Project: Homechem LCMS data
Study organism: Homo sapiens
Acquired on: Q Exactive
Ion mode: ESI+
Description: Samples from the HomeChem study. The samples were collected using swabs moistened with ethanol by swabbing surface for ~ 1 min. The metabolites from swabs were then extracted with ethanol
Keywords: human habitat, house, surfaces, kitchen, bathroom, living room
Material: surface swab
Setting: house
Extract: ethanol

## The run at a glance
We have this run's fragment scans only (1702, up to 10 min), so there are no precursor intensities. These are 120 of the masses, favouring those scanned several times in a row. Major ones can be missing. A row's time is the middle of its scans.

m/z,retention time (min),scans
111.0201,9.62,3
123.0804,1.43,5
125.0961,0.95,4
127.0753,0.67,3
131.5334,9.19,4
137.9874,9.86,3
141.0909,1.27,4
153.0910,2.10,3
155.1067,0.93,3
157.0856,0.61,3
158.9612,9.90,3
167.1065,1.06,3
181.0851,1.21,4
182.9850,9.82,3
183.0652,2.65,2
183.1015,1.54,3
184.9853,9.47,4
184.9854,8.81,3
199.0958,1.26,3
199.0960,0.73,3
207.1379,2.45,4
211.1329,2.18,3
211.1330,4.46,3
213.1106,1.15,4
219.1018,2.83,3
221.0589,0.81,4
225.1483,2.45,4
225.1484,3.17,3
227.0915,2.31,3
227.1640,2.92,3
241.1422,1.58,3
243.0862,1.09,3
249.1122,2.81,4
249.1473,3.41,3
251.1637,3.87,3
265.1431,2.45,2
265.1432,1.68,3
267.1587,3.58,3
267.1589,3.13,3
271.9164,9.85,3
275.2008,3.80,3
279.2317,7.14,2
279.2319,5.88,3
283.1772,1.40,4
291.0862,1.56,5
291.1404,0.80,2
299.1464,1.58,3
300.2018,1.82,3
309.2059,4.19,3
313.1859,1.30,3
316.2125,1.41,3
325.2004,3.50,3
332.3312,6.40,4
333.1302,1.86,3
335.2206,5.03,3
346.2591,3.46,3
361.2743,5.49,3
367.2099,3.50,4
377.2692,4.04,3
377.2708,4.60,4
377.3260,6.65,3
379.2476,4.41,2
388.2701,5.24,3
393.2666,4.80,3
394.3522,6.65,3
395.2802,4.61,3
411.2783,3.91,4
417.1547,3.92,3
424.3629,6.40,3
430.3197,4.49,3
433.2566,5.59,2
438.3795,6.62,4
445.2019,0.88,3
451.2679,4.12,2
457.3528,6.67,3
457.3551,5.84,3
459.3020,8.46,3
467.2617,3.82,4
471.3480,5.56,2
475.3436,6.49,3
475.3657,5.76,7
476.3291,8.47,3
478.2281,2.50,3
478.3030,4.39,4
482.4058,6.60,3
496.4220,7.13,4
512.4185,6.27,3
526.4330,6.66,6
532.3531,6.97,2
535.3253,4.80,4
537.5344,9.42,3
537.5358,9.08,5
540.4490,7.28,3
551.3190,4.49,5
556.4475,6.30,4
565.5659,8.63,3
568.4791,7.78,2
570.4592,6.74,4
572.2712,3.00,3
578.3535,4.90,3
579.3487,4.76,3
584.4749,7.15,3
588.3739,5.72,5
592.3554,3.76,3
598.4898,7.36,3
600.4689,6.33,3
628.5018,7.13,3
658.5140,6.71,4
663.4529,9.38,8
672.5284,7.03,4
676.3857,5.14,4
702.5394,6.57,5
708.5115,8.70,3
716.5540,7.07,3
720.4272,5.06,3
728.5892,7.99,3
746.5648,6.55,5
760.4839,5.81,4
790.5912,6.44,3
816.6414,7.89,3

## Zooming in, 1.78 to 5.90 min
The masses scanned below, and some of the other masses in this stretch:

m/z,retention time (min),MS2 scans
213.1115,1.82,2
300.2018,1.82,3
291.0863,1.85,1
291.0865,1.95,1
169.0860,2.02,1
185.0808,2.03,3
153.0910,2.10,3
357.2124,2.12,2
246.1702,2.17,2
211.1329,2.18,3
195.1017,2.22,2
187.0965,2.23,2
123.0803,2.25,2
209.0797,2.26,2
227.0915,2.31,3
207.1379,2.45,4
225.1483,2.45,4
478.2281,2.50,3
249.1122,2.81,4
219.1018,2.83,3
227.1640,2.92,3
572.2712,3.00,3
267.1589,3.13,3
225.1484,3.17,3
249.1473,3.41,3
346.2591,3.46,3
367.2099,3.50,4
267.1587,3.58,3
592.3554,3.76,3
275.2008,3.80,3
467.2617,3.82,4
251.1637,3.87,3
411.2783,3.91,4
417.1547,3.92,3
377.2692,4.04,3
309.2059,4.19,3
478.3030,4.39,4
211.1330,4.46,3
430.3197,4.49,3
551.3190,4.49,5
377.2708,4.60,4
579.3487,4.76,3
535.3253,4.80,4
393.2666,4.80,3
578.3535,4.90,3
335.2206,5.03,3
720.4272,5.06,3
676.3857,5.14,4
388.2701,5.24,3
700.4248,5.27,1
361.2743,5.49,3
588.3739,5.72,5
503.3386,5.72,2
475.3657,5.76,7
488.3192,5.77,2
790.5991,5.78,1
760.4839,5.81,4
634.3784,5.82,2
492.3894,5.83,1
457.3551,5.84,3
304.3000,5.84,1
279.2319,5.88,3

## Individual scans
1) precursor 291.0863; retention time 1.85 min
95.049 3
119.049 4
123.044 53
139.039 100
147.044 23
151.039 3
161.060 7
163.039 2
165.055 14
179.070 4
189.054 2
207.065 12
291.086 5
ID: Putatively epicatechin (C15H14O6, [M+H]+): Oc1cc(O)c2c(c1)OC(c1ccc(O)c(O)c1)C(O)C2 The spectrum does not separate it from 3`,4,4`,5,7-Pentahydroxyflavan (Oc1cc(O)c2c(c1)OC(c1ccc(O)c(O)c1)CC2O). (Phenylpropanoids and polyketides > Flavonoids)

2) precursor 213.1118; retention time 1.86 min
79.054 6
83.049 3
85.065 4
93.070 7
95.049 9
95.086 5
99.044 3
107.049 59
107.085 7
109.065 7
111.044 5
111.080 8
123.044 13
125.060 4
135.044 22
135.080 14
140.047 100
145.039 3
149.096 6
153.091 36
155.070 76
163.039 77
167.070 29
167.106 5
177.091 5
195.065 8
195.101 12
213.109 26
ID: Composition C11H17O4+; not identified further. This ion alone may not settle the call. Confidence 0.96.

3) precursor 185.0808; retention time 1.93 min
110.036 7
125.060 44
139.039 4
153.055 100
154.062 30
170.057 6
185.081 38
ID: Losses: CH4O (methanol) to 153.055. Level 2: 3,4,5-Trimethoxyphenol | C9H12O4 | [M+H]+ | c1(OC)cc(O)cc(OC)c1OC. Compound class: Benzenoids > Phenols.

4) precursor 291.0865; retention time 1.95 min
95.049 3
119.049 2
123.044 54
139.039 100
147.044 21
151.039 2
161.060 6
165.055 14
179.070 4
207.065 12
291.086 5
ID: Peaks explained: 165.055 C9H9O3+, 147.044 C9H7O2+, 139.039 C7H7O3+, 123.044 C7H7O2+. Level 2: epicatechin | C15H14O6 | [M+H]+ | Oc1cc(O)c2c(c1)OC(c1ccc(O)c(O)c1)C(O)C2 Ambiguous: 3`,4,4`,5,7-Pentahydroxyflavan (Oc1cc(O)c2c(c1)OC(c1ccc(O)c(O)c1)CC2O) fits too. Compound class: Flavonoids.

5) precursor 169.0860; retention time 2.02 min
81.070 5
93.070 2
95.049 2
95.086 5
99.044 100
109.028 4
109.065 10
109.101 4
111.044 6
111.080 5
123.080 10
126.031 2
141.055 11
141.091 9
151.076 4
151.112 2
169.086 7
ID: Assigned product ions: 141.091 C8H13O2+, 141.055 C7H9O3+, 123.080 C8H11O+, 111.044 C6H7O2+, 109.065 C7H9O+, 99.044 C5H7O2+. Ion C9H13O3+, likely [M+H]+ of C9H12O3; structure open. Confidence 0.74.
Possible structures for C9H12O3 [M+H]+ (probability):
- Epoxyoxophorone, CC1(C)CC(=O)C2OC2(C)C1=O, p=0.05
- 2-ethylidene-3-(2-oxoethyl)pentanedial, CC=C(C=O)C(CC=O)CC=O, p=0.05
- Salinilactone F, CCCC(=O)C12CC1COC2=O, p=0.04
- other, p=0.86

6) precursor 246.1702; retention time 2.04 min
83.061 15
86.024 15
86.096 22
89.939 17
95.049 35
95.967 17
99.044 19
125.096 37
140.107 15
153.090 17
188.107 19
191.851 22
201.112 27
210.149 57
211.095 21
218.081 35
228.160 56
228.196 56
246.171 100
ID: Fragment formulas: 228.160 C12H22NO3+, 210.149 C12H20NO2+, 125.096 C8H13O+, 95.049 C6H7O+. Composition C12H24NO4+; not identified further. Confidence 0.98.

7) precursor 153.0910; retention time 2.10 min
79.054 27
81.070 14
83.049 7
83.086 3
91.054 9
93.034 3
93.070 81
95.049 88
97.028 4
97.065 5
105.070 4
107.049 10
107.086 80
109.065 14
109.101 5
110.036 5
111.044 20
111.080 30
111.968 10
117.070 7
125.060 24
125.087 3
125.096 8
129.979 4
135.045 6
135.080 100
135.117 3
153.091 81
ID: Fragment formulas: 135.080 C9H11O+, 111.080 C7H11O+, 107.086 C8H11+, 95.049 C6H7O+, 93.070 C7H9+, 79.054 C6H7+. Composition C9H13O2+; not identified further. Confidence 1.00.

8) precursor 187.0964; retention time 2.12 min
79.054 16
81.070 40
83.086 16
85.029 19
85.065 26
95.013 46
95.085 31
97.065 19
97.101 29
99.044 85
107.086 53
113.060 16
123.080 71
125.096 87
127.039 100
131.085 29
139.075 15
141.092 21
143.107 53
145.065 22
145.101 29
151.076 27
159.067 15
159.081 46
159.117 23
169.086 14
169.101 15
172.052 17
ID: Peaks explained: 127.039 C6H7O3+, 125.096 C8H13O+, 99.044 C5H7O2+. Composition C9H15O4+; not identified further. Confidence 0.99.

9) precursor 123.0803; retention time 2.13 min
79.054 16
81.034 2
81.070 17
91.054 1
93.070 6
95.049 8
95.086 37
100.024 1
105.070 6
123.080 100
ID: Fragments: 105.070 C8H9+, 95.086 C7H11+, 95.049 C6H7O+, 93.070 C7H9+, 81.070 C6H9+, 79.054 C6H7+. Composition C8H11O+; not identified further. Confidence 1.00.

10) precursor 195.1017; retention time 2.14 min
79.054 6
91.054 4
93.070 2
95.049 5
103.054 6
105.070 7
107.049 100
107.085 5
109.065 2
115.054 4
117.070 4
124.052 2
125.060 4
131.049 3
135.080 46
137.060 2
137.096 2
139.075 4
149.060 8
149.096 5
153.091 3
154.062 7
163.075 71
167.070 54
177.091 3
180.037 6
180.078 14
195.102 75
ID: Peaks explained: 167.070 C9H11O3+, 163.075 C10H11O2+, 135.080 C9H11O+, 107.049 C7H7O+. Composition C11H15O3+; not identified further. Confidence 1.00.

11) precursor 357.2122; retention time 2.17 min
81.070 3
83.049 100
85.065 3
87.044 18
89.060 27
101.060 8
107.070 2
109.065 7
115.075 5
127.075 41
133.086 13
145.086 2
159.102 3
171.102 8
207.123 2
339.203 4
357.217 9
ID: Fragments: 171.102 C9H15O3+, 133.086 C6H13O3+, 127.075 C7H11O2+, 89.060 C4H9O2+, 87.044 C4H7O2+, 83.049 C5H7O+. Ion C15H33O9+, likely [M+H]+ of C15H32O9; structure open. Confidence 0.99. Class: Organooxygen compounds.

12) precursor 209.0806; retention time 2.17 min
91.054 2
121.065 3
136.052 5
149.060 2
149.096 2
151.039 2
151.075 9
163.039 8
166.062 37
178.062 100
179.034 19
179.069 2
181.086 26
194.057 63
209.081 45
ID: Fragment formulas: 181.086 C10H13O3+, 179.034 C9H7O4+, 163.039 C9H7O3+, 151.075 C9H11O2+. Composition C11H13O4+; not identified further. Confidence 0.99.

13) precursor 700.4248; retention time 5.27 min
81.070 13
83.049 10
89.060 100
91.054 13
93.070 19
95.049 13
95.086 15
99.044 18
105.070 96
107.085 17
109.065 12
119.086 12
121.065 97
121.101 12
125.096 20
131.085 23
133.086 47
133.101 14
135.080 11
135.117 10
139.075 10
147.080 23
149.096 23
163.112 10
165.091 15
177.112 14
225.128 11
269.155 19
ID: Ion C36H62NO12+, likely [M+NH4]+ of C36H58O12; structure open. A better scan would help confirm this. Confidence 0.82.

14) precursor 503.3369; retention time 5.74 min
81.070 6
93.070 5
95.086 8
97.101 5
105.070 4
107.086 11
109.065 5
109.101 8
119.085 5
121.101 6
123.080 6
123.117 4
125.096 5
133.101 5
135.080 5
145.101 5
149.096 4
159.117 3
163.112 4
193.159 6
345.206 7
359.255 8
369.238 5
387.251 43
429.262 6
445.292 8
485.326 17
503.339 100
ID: Best ion formula, uncertain: C30H47O6+. A better scan would help confirm this. Confidence 0.85.

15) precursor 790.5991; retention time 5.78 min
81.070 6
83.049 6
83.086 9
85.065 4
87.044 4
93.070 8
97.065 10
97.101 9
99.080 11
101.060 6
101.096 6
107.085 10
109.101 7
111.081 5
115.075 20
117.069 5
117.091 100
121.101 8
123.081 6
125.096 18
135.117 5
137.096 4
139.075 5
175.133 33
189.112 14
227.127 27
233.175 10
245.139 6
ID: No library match. No formula scored well. By mass alone: 117.091 C6H13O2+, 115.075 C6H11O2+, 107.085 C8H11+, 99.080 C6H11O+, 97.065 C6H9O+.

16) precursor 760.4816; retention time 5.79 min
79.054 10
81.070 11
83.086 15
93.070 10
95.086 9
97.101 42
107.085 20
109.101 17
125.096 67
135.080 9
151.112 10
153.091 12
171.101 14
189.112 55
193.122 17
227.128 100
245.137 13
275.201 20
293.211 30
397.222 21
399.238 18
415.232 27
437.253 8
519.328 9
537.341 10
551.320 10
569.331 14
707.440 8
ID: Ion C39H70NO13+, likely [M+NH4]+ of C39H66O13; structure open. Confidence 0.88.

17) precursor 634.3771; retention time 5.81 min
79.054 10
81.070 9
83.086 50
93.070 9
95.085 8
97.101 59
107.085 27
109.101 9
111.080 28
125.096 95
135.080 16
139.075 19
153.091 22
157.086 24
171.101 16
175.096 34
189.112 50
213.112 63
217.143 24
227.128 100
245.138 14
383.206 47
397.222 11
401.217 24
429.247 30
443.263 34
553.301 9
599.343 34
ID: Peaks explained: 227.128 C12H19O4+, 213.112 C11H17O4+, 189.112 C9H17O4+, 125.096 C8H13O+, 97.101 C7H13+, 83.086 C6H11+. Ion C31H56NO12+, likely [M+NH4]+ of C31H52O12; structure open. Confidence 0.88.

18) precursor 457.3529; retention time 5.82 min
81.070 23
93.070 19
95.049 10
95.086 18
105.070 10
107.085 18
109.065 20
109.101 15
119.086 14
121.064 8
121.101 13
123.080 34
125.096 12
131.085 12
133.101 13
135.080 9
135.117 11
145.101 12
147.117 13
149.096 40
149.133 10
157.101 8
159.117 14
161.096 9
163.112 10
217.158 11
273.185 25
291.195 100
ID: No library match. Formula candidates: C26H49O6+ 0.50. By mass alone: 149.096 C10H13O+, 123.080 C8H11O+, 109.065 C7H9O+, 93.070 C7H9+, 81.070 C6H9+.

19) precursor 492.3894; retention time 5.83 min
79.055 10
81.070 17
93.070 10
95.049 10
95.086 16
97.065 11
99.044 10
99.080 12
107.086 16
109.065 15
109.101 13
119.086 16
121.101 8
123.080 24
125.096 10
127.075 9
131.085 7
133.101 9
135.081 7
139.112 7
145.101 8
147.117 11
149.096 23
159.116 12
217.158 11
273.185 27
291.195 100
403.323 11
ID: Best ion formula, uncertain: C26H54NO7+. This ion alone may not settle the call. Confidence 0.59.

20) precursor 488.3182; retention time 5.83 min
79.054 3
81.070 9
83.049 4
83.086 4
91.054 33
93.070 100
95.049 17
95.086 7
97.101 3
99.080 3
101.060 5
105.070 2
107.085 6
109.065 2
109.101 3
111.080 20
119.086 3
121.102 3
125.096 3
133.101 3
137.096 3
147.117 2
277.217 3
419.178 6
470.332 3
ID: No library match. Formula candidates: C29H46NO3S+ 0.19. By mass alone: 111.080 C7H11O+, 95.049 C6H7O+, 93.070 C7H9+, 91.054 C7H7+, 81.070 C6H9+.

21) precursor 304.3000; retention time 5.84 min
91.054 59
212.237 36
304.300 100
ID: Assigned ions: 212.237 C14H30N+, 91.054 C7H7+. [M]+ of C21H38N: Benzododecinium, CCCCCCCCCCCC[N+](C)(C)Cc1ccccc1, or an isomer much like it. Confidence 0.97. Class: Benzene and substituted derivatives.

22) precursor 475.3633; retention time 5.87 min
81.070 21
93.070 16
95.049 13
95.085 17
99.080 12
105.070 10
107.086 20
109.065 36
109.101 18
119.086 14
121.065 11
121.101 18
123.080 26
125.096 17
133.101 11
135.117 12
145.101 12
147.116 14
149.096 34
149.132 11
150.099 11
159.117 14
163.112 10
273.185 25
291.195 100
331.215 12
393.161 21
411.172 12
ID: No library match. Formula candidates: C26H51O7+ 0.17; C27H47N4O3+ 0.09. By mass alone: 149.096 C10H13O+, 123.080 C8H11O+, 109.065 C7H9O+, 107.086 C8H11+, 81.070 C6H9+.

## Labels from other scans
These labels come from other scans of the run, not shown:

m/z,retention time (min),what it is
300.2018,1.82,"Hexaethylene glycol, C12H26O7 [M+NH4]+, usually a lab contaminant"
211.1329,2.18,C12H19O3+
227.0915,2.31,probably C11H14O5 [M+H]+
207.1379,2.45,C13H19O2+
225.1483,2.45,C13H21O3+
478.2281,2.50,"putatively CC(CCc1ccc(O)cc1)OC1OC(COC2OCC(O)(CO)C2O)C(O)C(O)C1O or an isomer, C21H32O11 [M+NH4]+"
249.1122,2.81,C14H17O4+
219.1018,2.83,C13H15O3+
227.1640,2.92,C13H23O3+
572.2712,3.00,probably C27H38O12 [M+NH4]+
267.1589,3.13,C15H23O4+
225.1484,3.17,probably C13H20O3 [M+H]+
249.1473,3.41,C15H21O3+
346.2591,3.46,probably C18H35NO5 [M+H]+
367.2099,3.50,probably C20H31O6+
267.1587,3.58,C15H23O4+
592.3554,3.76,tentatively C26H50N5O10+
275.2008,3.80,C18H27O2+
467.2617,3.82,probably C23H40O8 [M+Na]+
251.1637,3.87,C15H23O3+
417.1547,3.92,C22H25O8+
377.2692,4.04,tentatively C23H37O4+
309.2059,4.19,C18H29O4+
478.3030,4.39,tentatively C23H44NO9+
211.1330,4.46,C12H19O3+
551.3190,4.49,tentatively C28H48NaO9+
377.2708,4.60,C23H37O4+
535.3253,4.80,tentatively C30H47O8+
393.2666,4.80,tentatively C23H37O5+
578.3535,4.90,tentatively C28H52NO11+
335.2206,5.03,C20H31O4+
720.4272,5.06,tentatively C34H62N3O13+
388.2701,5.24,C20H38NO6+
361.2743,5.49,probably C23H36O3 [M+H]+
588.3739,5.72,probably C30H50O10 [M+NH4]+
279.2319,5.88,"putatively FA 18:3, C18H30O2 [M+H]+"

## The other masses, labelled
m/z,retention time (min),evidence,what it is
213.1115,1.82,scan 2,probably C11H17O4+
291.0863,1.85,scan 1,"putatively epicatechin or an isomer, C15H14O6 [M+H]+"
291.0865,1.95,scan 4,"putatively epicatechin or an isomer, C15H14O6 [M+H]+"
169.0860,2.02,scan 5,probably C9H12O3 [M+H]+
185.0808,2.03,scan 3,"putatively 3,4,5-Trimethoxyphenol, C9H12O4 [M+H]+"
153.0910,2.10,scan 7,C9H13O2+
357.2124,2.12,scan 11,probably C15H32O9 [M+H]+
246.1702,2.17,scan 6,C12H24NO4+
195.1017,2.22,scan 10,C11H15O3+
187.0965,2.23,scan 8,C9H15O4+
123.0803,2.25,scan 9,C8H11O+
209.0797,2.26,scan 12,C11H13O4+
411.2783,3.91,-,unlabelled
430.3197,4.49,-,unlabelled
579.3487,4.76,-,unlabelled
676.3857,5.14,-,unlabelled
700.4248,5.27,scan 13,probably C36H58O12 [M+NH4]+
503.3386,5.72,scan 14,tentatively C30H47O6+
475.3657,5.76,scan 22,unlabelled
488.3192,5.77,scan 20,unlabelled
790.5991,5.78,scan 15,unlabelled
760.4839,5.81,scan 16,probably C39H66O13 [M+NH4]+
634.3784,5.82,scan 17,probably C31H52O12 [M+NH4]+
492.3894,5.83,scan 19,tentatively C26H54NO7+
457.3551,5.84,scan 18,unlabelled
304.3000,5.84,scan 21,"Benzododecinium or an isomer, C21H38N [M]+, usually a lab contaminant"